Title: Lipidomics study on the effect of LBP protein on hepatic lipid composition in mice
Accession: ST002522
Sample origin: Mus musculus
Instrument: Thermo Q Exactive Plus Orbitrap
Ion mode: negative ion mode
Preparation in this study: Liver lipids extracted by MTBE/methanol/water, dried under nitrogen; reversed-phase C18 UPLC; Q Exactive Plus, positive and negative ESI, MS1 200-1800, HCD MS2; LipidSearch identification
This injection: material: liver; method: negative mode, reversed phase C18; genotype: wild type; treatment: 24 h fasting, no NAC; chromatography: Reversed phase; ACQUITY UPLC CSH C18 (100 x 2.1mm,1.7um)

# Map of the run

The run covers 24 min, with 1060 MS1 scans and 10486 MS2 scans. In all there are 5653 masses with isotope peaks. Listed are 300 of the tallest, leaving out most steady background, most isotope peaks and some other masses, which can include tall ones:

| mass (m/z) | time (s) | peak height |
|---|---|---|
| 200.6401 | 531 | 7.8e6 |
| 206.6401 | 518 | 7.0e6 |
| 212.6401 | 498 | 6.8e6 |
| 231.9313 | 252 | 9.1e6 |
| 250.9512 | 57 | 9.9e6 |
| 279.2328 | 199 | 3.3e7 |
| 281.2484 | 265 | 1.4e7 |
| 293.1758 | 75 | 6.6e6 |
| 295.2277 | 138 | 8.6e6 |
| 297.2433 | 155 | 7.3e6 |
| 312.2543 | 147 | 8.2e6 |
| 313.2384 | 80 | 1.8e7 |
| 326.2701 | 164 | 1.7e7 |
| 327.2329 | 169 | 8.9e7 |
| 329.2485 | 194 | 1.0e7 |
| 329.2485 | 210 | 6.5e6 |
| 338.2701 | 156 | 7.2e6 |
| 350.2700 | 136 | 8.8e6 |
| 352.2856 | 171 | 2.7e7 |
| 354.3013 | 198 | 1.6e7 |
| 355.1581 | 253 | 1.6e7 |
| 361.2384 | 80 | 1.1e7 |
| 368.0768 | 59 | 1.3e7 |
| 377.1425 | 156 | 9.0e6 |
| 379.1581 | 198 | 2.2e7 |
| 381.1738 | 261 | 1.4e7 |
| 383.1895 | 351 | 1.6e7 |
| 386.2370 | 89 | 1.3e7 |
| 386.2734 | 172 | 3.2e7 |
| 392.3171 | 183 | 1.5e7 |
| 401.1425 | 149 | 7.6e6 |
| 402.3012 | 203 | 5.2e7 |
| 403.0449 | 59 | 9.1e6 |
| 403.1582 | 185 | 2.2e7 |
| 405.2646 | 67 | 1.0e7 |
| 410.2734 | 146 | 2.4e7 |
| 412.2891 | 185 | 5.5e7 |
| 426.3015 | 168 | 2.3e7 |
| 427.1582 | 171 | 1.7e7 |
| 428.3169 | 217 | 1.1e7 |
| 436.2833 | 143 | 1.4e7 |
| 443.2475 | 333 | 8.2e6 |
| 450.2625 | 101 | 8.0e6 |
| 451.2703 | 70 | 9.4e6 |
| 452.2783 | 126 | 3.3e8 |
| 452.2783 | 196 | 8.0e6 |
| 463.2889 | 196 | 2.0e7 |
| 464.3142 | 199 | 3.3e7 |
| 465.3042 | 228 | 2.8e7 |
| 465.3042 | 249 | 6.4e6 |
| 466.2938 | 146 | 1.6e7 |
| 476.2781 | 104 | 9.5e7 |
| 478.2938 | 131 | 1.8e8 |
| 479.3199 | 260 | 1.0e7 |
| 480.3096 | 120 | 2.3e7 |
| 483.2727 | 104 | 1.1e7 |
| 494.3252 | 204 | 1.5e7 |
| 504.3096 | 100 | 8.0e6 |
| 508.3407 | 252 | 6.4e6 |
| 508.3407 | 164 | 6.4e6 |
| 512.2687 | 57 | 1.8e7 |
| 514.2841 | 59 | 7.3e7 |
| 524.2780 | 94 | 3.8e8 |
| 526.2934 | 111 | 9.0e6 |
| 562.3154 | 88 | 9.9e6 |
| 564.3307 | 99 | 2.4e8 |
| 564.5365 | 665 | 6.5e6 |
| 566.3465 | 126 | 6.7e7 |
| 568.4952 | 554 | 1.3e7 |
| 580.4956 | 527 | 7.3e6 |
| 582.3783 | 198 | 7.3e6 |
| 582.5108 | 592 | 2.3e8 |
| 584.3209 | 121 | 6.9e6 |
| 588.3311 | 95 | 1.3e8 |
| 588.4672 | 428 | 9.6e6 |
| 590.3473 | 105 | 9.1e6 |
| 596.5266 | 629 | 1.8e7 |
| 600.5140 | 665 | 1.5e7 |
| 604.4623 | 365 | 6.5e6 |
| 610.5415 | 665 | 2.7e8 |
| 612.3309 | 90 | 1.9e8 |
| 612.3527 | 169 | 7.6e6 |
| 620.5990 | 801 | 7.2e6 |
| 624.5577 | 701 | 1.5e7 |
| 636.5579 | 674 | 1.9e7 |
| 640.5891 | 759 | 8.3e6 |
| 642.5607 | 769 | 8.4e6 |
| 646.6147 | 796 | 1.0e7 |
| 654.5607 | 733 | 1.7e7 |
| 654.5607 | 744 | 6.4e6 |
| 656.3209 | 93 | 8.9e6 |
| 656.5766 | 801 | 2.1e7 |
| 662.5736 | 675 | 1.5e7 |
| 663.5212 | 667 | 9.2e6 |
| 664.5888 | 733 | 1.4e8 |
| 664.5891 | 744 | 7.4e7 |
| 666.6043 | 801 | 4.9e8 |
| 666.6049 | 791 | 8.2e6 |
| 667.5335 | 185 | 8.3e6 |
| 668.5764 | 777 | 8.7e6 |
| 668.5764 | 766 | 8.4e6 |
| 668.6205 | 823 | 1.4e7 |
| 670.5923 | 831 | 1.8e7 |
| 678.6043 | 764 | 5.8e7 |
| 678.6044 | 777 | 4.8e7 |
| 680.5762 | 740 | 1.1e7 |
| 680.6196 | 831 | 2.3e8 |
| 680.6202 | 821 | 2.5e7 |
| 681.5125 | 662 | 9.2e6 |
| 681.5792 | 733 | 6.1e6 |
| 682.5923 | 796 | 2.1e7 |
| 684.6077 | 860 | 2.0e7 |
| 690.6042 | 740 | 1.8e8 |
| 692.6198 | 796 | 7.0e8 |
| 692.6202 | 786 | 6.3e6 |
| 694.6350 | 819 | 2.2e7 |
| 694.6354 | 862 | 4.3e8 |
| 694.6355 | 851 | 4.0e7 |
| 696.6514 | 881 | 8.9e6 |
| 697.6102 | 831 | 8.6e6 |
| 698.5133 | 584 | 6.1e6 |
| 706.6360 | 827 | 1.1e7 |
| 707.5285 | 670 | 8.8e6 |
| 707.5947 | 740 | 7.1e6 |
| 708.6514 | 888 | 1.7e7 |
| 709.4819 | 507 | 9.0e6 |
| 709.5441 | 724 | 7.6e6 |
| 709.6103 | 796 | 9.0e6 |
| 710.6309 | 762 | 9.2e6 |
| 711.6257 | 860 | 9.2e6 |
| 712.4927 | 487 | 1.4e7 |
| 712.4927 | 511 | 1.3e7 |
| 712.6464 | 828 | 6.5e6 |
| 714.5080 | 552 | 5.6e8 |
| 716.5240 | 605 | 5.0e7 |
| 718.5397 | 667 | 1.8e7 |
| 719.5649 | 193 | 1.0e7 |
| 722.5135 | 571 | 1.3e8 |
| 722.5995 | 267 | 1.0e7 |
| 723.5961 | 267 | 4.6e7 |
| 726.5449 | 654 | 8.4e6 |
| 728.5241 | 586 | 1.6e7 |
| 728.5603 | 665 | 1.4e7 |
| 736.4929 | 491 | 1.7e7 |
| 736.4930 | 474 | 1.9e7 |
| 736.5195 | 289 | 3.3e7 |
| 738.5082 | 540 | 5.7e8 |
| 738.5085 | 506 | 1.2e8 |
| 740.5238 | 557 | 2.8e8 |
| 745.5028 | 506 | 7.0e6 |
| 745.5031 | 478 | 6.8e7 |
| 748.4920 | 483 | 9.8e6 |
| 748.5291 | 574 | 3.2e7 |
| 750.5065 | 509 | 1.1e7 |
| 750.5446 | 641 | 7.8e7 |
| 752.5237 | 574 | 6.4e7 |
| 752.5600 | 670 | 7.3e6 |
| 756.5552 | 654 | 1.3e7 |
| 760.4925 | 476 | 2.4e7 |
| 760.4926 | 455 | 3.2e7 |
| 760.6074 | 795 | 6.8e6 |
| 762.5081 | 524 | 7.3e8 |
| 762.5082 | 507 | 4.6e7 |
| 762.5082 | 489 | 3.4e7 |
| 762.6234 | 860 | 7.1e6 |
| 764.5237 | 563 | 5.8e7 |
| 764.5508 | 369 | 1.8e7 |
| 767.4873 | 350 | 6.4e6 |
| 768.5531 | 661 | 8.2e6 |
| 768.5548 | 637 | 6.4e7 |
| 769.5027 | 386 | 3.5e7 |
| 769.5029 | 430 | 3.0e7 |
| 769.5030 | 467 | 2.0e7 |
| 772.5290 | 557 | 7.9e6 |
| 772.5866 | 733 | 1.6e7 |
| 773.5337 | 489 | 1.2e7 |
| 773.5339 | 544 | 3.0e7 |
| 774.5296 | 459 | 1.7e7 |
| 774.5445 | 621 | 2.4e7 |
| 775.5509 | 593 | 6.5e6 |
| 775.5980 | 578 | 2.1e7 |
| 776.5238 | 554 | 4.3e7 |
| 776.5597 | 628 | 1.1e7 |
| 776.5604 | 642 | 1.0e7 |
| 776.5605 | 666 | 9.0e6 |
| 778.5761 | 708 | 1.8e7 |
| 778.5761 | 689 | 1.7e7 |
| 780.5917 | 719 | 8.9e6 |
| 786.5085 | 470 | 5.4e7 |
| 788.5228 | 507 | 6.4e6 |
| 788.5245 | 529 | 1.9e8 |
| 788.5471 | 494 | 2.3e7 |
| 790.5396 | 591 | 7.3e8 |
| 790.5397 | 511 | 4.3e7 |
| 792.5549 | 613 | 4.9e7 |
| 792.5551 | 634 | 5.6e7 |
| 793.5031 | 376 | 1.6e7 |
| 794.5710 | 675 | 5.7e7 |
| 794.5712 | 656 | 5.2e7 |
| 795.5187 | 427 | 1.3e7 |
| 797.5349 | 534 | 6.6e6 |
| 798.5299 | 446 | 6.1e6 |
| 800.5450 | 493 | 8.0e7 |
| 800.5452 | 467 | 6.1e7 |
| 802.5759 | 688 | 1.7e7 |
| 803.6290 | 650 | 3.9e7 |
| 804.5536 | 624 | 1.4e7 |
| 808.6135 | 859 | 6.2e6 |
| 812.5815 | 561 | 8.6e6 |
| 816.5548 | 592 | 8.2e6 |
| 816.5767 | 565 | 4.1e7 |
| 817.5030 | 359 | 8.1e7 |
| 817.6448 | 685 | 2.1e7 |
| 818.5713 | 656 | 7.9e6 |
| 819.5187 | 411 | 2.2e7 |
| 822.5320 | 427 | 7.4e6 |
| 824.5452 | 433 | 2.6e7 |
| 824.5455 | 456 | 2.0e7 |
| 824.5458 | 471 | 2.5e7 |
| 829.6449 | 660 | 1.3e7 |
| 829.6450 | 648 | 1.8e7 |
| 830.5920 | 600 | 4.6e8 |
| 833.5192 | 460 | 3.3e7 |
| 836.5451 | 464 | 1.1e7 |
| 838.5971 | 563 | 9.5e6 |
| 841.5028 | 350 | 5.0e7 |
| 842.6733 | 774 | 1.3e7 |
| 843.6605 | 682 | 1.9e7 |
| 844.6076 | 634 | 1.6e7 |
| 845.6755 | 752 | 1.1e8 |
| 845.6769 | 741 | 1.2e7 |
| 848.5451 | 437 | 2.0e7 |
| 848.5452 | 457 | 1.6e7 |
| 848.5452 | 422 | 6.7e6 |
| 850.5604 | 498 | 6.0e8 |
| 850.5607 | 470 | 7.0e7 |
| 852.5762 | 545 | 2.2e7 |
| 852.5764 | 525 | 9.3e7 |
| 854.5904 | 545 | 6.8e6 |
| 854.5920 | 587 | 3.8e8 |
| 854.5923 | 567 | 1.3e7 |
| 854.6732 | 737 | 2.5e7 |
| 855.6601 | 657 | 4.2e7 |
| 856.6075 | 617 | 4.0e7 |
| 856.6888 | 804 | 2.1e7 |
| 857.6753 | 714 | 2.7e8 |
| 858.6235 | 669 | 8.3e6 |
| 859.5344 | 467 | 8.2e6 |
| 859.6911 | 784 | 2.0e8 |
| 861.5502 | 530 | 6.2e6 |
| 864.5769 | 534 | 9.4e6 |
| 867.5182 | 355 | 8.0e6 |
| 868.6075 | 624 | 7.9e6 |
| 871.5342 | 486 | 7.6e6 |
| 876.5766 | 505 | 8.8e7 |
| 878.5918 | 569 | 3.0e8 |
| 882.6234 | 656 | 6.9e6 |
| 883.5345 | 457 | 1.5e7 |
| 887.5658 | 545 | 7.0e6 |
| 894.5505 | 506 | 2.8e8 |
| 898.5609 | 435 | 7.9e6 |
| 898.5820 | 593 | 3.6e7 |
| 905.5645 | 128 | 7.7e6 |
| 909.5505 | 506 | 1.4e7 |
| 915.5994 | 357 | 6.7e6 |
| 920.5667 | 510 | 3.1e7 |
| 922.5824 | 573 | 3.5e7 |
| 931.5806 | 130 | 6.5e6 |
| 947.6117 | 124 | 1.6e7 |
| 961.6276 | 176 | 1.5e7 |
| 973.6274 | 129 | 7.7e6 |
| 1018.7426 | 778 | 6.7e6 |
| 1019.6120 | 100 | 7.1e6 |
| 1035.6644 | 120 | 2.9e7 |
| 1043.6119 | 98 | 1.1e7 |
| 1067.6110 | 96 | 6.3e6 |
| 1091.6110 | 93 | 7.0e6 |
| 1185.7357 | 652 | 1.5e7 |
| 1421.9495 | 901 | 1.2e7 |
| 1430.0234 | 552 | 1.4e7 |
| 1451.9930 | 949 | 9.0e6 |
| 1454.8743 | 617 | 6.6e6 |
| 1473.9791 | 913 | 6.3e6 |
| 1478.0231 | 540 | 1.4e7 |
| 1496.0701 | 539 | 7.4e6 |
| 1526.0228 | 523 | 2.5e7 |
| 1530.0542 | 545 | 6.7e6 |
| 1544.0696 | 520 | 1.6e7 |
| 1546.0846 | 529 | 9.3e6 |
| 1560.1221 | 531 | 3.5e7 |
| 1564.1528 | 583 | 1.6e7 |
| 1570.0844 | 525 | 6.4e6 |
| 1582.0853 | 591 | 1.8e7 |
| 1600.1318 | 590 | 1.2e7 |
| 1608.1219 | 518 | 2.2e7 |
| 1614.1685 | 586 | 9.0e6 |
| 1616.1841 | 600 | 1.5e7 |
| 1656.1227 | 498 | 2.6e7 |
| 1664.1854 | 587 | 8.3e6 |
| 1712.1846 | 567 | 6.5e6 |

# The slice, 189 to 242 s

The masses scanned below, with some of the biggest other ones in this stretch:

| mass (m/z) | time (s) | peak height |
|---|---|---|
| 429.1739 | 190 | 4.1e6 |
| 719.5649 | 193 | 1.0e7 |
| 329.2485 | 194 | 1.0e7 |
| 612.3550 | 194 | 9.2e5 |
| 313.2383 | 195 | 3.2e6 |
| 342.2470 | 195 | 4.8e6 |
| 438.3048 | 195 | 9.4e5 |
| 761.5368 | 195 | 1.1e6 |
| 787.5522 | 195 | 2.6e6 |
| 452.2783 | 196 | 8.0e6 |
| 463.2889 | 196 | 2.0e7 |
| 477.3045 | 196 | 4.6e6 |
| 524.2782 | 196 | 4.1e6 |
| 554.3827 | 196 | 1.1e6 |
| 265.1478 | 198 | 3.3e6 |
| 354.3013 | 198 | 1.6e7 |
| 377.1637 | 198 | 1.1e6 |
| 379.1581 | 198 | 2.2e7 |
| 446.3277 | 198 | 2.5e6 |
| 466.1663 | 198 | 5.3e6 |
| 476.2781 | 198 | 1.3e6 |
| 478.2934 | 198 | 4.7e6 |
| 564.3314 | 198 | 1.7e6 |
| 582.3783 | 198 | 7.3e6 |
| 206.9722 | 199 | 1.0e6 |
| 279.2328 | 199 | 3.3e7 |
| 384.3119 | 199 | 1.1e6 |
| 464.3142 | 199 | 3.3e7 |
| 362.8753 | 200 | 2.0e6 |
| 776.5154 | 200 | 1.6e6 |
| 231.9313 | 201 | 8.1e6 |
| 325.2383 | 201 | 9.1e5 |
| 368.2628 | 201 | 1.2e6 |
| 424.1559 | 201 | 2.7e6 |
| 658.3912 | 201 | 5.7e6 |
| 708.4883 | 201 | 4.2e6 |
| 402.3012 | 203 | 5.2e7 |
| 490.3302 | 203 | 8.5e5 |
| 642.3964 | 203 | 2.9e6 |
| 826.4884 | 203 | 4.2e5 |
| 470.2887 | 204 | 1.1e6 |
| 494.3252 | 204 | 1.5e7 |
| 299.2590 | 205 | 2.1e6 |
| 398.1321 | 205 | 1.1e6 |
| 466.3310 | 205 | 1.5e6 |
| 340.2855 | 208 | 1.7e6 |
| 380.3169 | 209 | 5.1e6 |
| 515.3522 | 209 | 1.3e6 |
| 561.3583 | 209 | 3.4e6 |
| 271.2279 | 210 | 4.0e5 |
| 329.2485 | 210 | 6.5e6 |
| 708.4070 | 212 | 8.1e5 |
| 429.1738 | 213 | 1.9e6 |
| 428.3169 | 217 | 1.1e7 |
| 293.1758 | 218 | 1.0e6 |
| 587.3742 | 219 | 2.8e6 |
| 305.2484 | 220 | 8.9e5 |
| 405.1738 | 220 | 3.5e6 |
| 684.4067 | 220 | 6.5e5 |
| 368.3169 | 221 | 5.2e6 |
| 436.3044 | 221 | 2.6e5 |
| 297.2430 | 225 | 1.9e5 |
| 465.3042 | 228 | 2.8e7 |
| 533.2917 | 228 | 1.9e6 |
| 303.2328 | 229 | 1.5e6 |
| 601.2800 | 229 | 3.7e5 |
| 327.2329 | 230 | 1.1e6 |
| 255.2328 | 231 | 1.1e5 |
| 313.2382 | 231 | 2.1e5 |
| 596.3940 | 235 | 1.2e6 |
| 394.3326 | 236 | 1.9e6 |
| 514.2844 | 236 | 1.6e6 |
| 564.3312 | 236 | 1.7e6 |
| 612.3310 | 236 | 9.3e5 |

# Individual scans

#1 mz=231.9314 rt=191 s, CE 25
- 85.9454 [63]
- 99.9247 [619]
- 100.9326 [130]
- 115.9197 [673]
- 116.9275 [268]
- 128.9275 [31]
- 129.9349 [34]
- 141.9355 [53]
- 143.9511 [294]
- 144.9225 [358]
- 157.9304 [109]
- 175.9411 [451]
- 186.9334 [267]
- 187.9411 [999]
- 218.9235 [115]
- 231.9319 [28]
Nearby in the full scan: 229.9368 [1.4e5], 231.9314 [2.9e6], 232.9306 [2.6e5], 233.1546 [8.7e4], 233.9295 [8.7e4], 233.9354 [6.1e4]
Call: Likely inorganic or metal-containing ion.

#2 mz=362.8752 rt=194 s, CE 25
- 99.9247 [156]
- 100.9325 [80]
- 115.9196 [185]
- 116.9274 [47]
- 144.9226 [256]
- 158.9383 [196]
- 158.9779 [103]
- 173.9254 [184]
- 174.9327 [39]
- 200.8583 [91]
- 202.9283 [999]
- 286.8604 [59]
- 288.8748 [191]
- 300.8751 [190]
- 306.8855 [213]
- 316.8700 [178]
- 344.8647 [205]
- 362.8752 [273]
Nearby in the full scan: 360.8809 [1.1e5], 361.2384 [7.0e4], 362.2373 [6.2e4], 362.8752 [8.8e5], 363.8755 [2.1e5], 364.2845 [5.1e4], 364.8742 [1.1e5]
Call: Likely inorganic or metal-containing ion.

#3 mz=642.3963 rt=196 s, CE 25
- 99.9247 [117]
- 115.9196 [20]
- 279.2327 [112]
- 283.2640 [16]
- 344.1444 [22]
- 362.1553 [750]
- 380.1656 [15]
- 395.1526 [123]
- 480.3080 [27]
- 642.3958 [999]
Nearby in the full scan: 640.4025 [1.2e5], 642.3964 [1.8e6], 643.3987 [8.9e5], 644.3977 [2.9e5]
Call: Tentative formulas, best first: C44H52NO3-, score 0.74. If right, neutral C44H53NO3, [M-H]-. Under C44H52NO3-: peaks explained: 362.1553 C26H20NO-, 279.2327 C18H31O2-.

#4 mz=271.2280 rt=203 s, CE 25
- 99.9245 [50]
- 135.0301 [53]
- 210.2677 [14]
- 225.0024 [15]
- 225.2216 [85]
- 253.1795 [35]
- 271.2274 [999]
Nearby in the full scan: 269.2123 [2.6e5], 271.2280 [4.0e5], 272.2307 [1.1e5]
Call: The ion is C16H31O3-.

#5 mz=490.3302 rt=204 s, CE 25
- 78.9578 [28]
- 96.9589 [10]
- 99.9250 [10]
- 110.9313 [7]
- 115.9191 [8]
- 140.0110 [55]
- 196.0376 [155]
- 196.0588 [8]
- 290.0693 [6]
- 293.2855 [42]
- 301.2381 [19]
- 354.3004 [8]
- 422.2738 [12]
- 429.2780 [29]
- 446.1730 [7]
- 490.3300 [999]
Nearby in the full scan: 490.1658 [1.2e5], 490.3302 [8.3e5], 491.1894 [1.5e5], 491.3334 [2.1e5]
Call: The ion is C25H49NO6P-.
Peak formulas, by exact mass:
  140.0110 C2H7NO4P-
  196.0376 C5H11NO5P-
  293.2855 C20H37O- loss of C5H12NO5P
  354.3004 C21H40NO3- loss of C4H9O3P
  429.2780 C23H42O5P- loss of C2H7NO
  490.3300 C25H49NO6P- precursor

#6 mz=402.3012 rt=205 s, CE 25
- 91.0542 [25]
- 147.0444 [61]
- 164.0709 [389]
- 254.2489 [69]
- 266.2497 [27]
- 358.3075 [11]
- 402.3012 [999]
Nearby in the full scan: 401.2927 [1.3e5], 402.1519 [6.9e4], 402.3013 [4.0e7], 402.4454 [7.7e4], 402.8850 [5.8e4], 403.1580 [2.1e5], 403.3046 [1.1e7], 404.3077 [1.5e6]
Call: The ion is C25H40NO3-.
Peak formulas, by exact mass:
  147.0444 C9H7O2-
  164.0709 C9H10NO2-
  254.2489 C16H32NO- loss of C9H8O2
  402.3012 C25H40NO3- precursor

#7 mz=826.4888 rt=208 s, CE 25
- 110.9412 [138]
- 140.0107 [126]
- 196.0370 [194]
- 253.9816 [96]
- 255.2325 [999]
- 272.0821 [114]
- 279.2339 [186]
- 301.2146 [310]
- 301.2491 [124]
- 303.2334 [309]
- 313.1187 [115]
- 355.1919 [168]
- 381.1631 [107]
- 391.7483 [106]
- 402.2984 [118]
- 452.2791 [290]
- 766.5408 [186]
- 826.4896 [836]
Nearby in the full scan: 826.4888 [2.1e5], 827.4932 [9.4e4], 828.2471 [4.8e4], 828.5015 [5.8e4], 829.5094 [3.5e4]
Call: The ion is C43H73NO12P-.
Peak formulas, by exact mass:
  140.0107 C2H7NO4P-
  196.0370 C5H11NO5P-
  255.2325 C16H31O2-
  272.0821 C12H17O5P-•
  303.2334 C20H31O2-
  355.1919 C22H27O4-
  381.1631 C23H26O3P-
  826.4896 C43H73NO12P- precursor

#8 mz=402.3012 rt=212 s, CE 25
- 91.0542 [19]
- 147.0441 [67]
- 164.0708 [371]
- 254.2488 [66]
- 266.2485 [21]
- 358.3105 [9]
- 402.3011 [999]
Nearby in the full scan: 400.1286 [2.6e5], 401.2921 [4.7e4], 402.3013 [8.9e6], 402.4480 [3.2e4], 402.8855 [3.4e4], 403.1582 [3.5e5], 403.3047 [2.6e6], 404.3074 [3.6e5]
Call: The ion is C25H40NO3-. Class: Carboxylic acids and derivatives.
Peak formulas, by exact mass:
  91.0542 C7H7-
  147.0441 C9H7O2-
  164.0708 C9H10NO2-
  254.2488 C16H32NO- loss of C9H8O2
  266.2485 C17H32NO- loss of C8H8O2
  402.3011 C25H40NO3- precursor

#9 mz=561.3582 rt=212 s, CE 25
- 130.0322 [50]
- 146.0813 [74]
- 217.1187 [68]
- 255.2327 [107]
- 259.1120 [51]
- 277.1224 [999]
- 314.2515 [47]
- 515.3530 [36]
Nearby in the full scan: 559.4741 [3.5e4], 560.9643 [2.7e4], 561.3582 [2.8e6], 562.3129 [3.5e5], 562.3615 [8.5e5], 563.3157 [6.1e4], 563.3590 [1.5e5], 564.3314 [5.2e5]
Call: The ion is C28H53N2O7S-.
Peak formulas, by exact mass:
  130.0322 C5H8NOS-
  146.0813 C6H12NO3-
  217.1187 C9H17N2O4-
  255.2327 C16H31O2-
  314.2515 C18H36NOS-

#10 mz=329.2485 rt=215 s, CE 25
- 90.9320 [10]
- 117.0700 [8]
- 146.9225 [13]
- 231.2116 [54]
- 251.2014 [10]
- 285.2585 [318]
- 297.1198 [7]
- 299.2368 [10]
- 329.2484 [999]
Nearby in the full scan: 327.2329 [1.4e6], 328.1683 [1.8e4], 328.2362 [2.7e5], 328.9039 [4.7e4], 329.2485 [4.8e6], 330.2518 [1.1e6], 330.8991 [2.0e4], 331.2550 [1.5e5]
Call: The ion is C22H33O2-.
Peak formulas, by exact mass:
  231.2116 C17H27- loss of C5H6O2
  285.2585 C21H33- loss of CO2
  329.2484 C22H33O2- precursor

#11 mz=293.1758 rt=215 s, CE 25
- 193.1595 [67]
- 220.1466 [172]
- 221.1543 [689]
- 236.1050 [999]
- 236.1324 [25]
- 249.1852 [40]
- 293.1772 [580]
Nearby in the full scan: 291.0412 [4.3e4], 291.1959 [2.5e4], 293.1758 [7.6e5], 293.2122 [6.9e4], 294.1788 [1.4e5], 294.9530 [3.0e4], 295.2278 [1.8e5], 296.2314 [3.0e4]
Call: The ion is C17H25O4-.
Peak formulas, by exact mass:
  193.1595 C13H21O- loss of C4H4O3
  220.1466 C14H20O2-•
  221.1543 C14H21O2- loss of C3H4O2
  236.1050 C13H16O4-•
  293.1772 C17H25O4- precursor

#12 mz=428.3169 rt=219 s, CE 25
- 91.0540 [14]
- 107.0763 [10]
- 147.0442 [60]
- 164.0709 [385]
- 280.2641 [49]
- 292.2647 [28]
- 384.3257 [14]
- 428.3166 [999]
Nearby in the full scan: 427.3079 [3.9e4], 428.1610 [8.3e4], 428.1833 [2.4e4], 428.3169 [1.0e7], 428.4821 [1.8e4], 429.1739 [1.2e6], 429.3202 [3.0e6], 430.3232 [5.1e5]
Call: The ion is C27H42NO3-.
Peak formulas, by exact mass:
  147.0442 C9H7O2-
  164.0709 C9H10NO2-
  280.2641 C18H34NO- loss of C9H8O2
  292.2647 C19H34NO- loss of C8H8O2
  428.3166 C27H42NO3- precursor

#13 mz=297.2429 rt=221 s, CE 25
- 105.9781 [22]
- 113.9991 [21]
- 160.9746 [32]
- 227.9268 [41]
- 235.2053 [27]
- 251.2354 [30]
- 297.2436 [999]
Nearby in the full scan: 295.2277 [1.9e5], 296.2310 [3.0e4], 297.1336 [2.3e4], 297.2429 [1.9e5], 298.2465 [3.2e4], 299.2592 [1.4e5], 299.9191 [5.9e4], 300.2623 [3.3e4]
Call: Ion formula probably C18H33O3-. A better scan would help confirm this.

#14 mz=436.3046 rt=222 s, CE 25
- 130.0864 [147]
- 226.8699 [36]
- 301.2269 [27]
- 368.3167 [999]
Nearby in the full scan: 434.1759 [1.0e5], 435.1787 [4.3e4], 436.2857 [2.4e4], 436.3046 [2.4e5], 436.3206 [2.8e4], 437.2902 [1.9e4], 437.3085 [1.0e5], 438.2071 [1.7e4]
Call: Ion formula probably C23H43NNaO5-. Another ion of the same compound would help confirm this.
Peak formulas, by exact mass:
  130.0864 C6H12NO2-
  368.3167 C22H42NO3- loss of CHNaO2

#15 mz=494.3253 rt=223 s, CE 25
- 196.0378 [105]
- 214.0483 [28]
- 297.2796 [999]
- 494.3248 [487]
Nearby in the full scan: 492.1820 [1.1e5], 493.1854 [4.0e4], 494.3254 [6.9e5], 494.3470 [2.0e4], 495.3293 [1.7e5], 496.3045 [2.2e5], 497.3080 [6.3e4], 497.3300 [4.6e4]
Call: [M-H]- of LPE 19:0, C24H50NO7P (rule-based lipid annotation).
Peak formulas, by exact mass:
  196.0378 C5H11NO5P-
  297.2796 C19H37O2- loss of C5H12NO5P
  494.3248 C24H49NO7P- precursor

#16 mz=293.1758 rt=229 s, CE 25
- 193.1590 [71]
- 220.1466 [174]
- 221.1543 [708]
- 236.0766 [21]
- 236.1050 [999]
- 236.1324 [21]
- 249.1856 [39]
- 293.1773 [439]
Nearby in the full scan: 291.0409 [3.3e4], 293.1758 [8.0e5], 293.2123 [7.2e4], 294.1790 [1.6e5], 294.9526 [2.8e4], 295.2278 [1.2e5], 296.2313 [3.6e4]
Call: The ion is C17H25O4-.
Peak formulas, by exact mass:
  193.1590 C13H21O- loss of C4H4O3
  220.1466 C14H20O2-•
  221.1543 C14H21O2- loss of C3H4O2
  236.1050 C13H16O4-•
  293.1773 C17H25O4- precursor

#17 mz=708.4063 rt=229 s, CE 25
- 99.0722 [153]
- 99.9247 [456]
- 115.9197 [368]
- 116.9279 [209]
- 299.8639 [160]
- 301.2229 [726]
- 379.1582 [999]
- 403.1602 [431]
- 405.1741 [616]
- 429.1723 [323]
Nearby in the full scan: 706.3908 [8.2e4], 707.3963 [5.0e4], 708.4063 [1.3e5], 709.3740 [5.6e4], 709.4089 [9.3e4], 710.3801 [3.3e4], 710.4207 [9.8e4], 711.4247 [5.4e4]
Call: Ion C41H51FN7O3-; neutral C41H52FN7O3, RDBE 19; structure open.
Peak formulas, by exact mass:
  379.1582 C21H20FN4O2-
  403.1602 C28H20FN2-

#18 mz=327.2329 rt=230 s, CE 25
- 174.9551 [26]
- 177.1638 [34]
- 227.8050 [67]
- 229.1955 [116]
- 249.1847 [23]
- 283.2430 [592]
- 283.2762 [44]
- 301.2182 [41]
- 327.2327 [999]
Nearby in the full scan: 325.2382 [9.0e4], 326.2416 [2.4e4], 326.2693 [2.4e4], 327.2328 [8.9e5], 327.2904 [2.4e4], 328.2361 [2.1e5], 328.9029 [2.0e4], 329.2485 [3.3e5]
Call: The ion is C22H31O2-. May be an in-source fragment.
Peak formulas, by exact mass:
  177.1638 C13H21- loss of C9H10O2
  229.1955 C17H25- loss of C5H6O2
  283.2430 C21H31- loss of CO2
  327.2327 C22H31O2- precursor

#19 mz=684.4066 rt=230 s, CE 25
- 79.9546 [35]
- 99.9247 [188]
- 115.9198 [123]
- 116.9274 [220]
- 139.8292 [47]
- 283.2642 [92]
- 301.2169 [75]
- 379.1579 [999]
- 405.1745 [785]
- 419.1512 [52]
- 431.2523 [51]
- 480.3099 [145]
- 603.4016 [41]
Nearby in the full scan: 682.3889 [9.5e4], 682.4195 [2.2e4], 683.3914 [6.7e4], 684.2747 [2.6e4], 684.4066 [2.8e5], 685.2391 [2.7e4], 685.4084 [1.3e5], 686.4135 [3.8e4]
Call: Best formula C36H53F2N7O4 as [M-H]-; not identified further.
Peak formulas, by exact mass:
  283.2642 C18H35O2-
  405.1745 C20H23F2N4O3-
  431.2523 C25H33F2N2O2-
  603.4016 C35H51N6O3- loss of CHF2NO

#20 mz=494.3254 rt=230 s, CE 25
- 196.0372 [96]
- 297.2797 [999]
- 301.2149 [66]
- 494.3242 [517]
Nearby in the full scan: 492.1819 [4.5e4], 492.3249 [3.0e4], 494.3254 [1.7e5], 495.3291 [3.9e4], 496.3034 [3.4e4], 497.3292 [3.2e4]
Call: The ion is C24H49NO7P-.
Peak formulas, by exact mass:
  196.0372 C5H11NO5P-
  297.2797 C19H37O2- loss of C5H12NO5P
  494.3242 C24H49NO7P- precursor

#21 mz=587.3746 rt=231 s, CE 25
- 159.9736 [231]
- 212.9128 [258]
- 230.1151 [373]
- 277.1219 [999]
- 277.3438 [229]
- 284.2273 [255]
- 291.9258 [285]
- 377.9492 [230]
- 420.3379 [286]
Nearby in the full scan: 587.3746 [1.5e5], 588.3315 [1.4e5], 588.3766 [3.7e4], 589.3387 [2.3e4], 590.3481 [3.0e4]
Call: Ion formula probably C30H55N2O7S-. A better scan would help confirm this.
Peak formulas, by exact mass:
  277.1219 C11H21N2O4S-

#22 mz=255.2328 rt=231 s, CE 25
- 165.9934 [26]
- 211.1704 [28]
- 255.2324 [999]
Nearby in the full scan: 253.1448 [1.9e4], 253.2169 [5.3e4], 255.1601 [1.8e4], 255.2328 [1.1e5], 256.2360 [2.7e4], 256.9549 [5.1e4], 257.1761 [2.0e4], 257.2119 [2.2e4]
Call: Ion formula probably C16H31O2-. A better scan would help confirm this.
Structure candidates for C16H32O2 [M-H]-, most likely first:
  Palmitic acid, CCCCCCCCCCCCCCCC(=O)O (0.28)
  something else (0.72)
Peak formulas, by exact mass:
  211.1704 C13H23O2- loss of C3H8
  255.2324 C16H31O2- precursor

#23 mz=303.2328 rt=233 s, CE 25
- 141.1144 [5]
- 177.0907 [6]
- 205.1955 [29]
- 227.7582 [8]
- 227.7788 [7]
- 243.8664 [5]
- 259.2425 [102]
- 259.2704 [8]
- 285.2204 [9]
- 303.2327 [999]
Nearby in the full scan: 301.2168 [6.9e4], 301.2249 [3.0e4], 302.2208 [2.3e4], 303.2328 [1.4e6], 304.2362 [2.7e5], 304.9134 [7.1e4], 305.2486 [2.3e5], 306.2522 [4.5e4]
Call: A weak lead: FA 20:4, C20H32O2, [M-H]-. A better scan would help confirm this.
Peak formulas, by exact mass:
  205.1955 C15H25- loss of C5H6O2
  259.2425 C19H31- loss of CO2
  303.2327 C20H31O2- precursor

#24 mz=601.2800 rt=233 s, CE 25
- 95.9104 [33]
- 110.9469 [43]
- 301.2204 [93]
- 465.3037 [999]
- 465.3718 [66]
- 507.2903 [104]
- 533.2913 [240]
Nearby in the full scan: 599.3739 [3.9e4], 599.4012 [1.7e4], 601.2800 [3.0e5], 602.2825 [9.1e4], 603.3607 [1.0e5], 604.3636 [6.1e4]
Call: Tentative formulas, best first: C28H45N2O10S-, score 0.43.

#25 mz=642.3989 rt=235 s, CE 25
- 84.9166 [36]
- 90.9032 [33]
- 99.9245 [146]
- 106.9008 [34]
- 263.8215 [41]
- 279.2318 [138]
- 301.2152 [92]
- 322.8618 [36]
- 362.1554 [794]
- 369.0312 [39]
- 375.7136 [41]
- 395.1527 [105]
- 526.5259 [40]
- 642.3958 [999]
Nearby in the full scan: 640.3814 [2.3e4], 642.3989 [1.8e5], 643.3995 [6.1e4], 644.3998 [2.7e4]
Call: The ion is C30H61NO11P-. Another ion of the same compound would help confirm this.

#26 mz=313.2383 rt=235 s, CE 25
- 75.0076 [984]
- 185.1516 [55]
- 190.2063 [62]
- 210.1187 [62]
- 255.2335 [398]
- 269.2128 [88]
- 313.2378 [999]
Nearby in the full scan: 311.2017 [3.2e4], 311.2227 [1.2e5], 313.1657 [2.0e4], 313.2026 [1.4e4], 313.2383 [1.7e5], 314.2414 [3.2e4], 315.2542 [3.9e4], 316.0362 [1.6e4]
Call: Ion formula probably C18H33O4-.

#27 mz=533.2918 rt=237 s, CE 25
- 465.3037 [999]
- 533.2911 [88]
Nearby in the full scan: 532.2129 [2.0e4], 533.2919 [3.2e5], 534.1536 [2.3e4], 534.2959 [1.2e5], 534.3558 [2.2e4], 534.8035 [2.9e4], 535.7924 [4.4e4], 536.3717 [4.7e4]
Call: C28H46NaO6S-; most likely C27H46O4S as [M-H+HCOONa]-. No structure assigned. Another ion of the same compound would help confirm this.
Peak formulas, by exact mass:
  465.3037 C27H45O4S- loss of CHNaO2
  533.2911 C28H46NaO6S- precursor

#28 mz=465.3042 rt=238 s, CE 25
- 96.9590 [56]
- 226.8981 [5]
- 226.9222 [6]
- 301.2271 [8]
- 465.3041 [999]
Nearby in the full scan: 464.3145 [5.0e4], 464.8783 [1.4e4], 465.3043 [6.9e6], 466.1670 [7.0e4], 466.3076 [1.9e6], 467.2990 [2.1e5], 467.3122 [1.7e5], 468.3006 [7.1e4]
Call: Comes out with scan 27, and together they fit one molecule, C27H46O4S, as [M-H+HCOONa]- there and [M-H]- here. The ion is then C27H45O4S-.

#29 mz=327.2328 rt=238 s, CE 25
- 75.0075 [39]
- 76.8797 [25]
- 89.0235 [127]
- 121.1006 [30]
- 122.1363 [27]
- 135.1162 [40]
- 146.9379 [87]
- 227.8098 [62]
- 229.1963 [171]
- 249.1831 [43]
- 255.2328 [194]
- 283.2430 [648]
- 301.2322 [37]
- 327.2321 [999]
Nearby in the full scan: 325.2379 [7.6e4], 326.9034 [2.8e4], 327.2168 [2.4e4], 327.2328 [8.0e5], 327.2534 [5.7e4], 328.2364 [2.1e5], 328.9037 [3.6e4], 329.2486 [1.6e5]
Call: The ion is C22H31O2-. May be an in-source fragment.
Peak formulas, by exact mass:
  229.1963 C17H25- loss of C5H6O2
  283.2430 C21H31- loss of CO2
  327.2321 C22H31O2- precursor

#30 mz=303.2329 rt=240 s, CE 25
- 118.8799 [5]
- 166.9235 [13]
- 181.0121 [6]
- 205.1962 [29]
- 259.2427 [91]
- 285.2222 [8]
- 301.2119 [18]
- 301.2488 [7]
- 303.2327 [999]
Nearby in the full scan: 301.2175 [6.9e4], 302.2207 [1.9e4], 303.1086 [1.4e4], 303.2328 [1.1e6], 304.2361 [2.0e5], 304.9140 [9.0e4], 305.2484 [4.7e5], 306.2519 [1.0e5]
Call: [M-H]- of FA 20:4, C20H32O2.
Peak formulas, by exact mass:
  205.1962 C15H25- loss of C5H6O2
  259.2427 C19H31- loss of CO2
  285.2222 C20H29O- loss of H2O
  303.2327 C20H31O2- precursor

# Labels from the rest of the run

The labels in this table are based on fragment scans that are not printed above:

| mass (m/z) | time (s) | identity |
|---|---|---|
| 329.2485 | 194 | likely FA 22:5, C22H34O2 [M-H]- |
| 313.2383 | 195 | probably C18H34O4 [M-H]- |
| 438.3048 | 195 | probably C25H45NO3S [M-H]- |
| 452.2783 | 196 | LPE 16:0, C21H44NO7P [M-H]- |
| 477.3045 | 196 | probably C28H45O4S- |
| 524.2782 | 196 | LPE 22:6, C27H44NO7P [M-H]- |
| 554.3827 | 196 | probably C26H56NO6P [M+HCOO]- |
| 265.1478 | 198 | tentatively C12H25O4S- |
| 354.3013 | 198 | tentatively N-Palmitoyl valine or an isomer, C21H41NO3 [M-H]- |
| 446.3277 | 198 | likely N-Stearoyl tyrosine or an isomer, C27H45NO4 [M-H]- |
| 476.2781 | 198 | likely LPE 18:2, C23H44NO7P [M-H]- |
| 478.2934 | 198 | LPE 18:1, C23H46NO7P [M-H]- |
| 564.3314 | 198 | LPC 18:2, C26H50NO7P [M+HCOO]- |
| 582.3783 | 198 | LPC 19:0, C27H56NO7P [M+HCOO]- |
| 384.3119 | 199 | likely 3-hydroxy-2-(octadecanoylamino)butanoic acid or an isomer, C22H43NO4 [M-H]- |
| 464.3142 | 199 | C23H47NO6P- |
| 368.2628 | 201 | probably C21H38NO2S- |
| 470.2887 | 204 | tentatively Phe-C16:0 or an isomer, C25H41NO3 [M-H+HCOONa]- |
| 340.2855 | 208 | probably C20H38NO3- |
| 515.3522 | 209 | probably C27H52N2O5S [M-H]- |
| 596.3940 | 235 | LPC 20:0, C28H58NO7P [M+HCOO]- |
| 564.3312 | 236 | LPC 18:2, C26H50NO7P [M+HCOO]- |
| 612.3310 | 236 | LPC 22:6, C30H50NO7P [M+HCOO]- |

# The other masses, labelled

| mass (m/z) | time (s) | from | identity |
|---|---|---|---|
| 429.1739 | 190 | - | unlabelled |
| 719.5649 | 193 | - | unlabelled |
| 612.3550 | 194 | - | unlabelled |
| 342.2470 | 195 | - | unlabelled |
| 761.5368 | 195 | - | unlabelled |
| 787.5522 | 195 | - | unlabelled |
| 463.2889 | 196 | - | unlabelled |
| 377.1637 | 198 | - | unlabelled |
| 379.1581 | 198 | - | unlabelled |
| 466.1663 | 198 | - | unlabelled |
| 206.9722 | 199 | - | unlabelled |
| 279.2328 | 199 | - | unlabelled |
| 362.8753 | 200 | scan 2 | probably an inorganic or metal-containing ion |
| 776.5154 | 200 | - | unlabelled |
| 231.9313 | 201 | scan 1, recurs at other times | probably an inorganic or metal-containing ion (perhaps background, or a peak's tail) |
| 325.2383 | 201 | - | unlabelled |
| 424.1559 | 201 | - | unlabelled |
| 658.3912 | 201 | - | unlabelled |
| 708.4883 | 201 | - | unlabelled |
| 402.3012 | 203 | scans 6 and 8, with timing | probably [M-H]- of the molecule that gives 470.2887 (tentatively Phe-C16:0 or an isomer) |
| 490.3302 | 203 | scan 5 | C25H49NO6P- |
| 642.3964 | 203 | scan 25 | probably C30H61NO11P- |
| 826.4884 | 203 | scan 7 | C43H73NO12P- |
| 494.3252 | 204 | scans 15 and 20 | LPE 19:0, C24H50NO7P [M-H]- |
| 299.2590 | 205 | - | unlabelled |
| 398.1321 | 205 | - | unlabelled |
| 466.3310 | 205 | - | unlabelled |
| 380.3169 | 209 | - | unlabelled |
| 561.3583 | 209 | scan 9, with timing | probably [M+HCOO]- of the molecule that gives 515.3522 (C27H52N2O5S) |
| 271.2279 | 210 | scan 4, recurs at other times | probably C16H31O3- (perhaps background, or a peak's tail) |
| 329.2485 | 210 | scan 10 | C22H33O2- |
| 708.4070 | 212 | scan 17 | C41H51FN7O3- |
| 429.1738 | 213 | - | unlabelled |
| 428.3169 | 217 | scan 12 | C27H42NO3- |
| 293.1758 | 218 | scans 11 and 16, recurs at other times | C17H25O4- (perhaps background, or a peak's tail) |
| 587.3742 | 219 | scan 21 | tentatively C30H55N2O7S- |
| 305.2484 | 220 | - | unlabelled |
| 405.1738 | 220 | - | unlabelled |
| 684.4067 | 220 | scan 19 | probably C36H53F2N7O4 [M-H]- |
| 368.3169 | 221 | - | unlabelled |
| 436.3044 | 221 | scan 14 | tentatively C23H43NNaO5- |
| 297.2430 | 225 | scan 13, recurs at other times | tentatively C18H33O3- (perhaps background, or a peak's tail) |
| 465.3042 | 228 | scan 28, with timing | probably [M-H]- of the molecule that gives 533.2917 (C27H46O4S) |
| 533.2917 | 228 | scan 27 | probably C27H46O4S [M-H+HCOONa]- |
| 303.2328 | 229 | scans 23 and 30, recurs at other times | FA 20:4, C20H32O2 [M-H]- (perhaps background, or a peak's tail) |
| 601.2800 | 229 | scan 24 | unlabelled |
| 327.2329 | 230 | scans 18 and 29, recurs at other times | C22H31O2- (perhaps background, or a peak's tail) |
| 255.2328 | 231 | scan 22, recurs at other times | tentatively C16H31O2- (perhaps background, or a peak's tail) |
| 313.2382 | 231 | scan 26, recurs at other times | tentatively C18H33O4- (perhaps background, or a peak's tail) |
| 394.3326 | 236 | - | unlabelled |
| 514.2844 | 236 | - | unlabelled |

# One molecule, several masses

- At 204 s, 2 masses probably come from one molecule, tentatively Phe-C16:0 or an isomer (C25H41NO3): 470.2887 [M-H+HCOONa]- and 402.3012 [M-H]-.
- At 209 s, 2 masses probably come from one molecule, C27H52N2O5S: 515.3522 [M-H]- and 561.3583 [M+HCOO]-.
- At 228 s, 2 masses probably come from one molecule, C27H46O4S: 533.2917 [M-H+HCOONa]- and 465.3042 [M-H]-.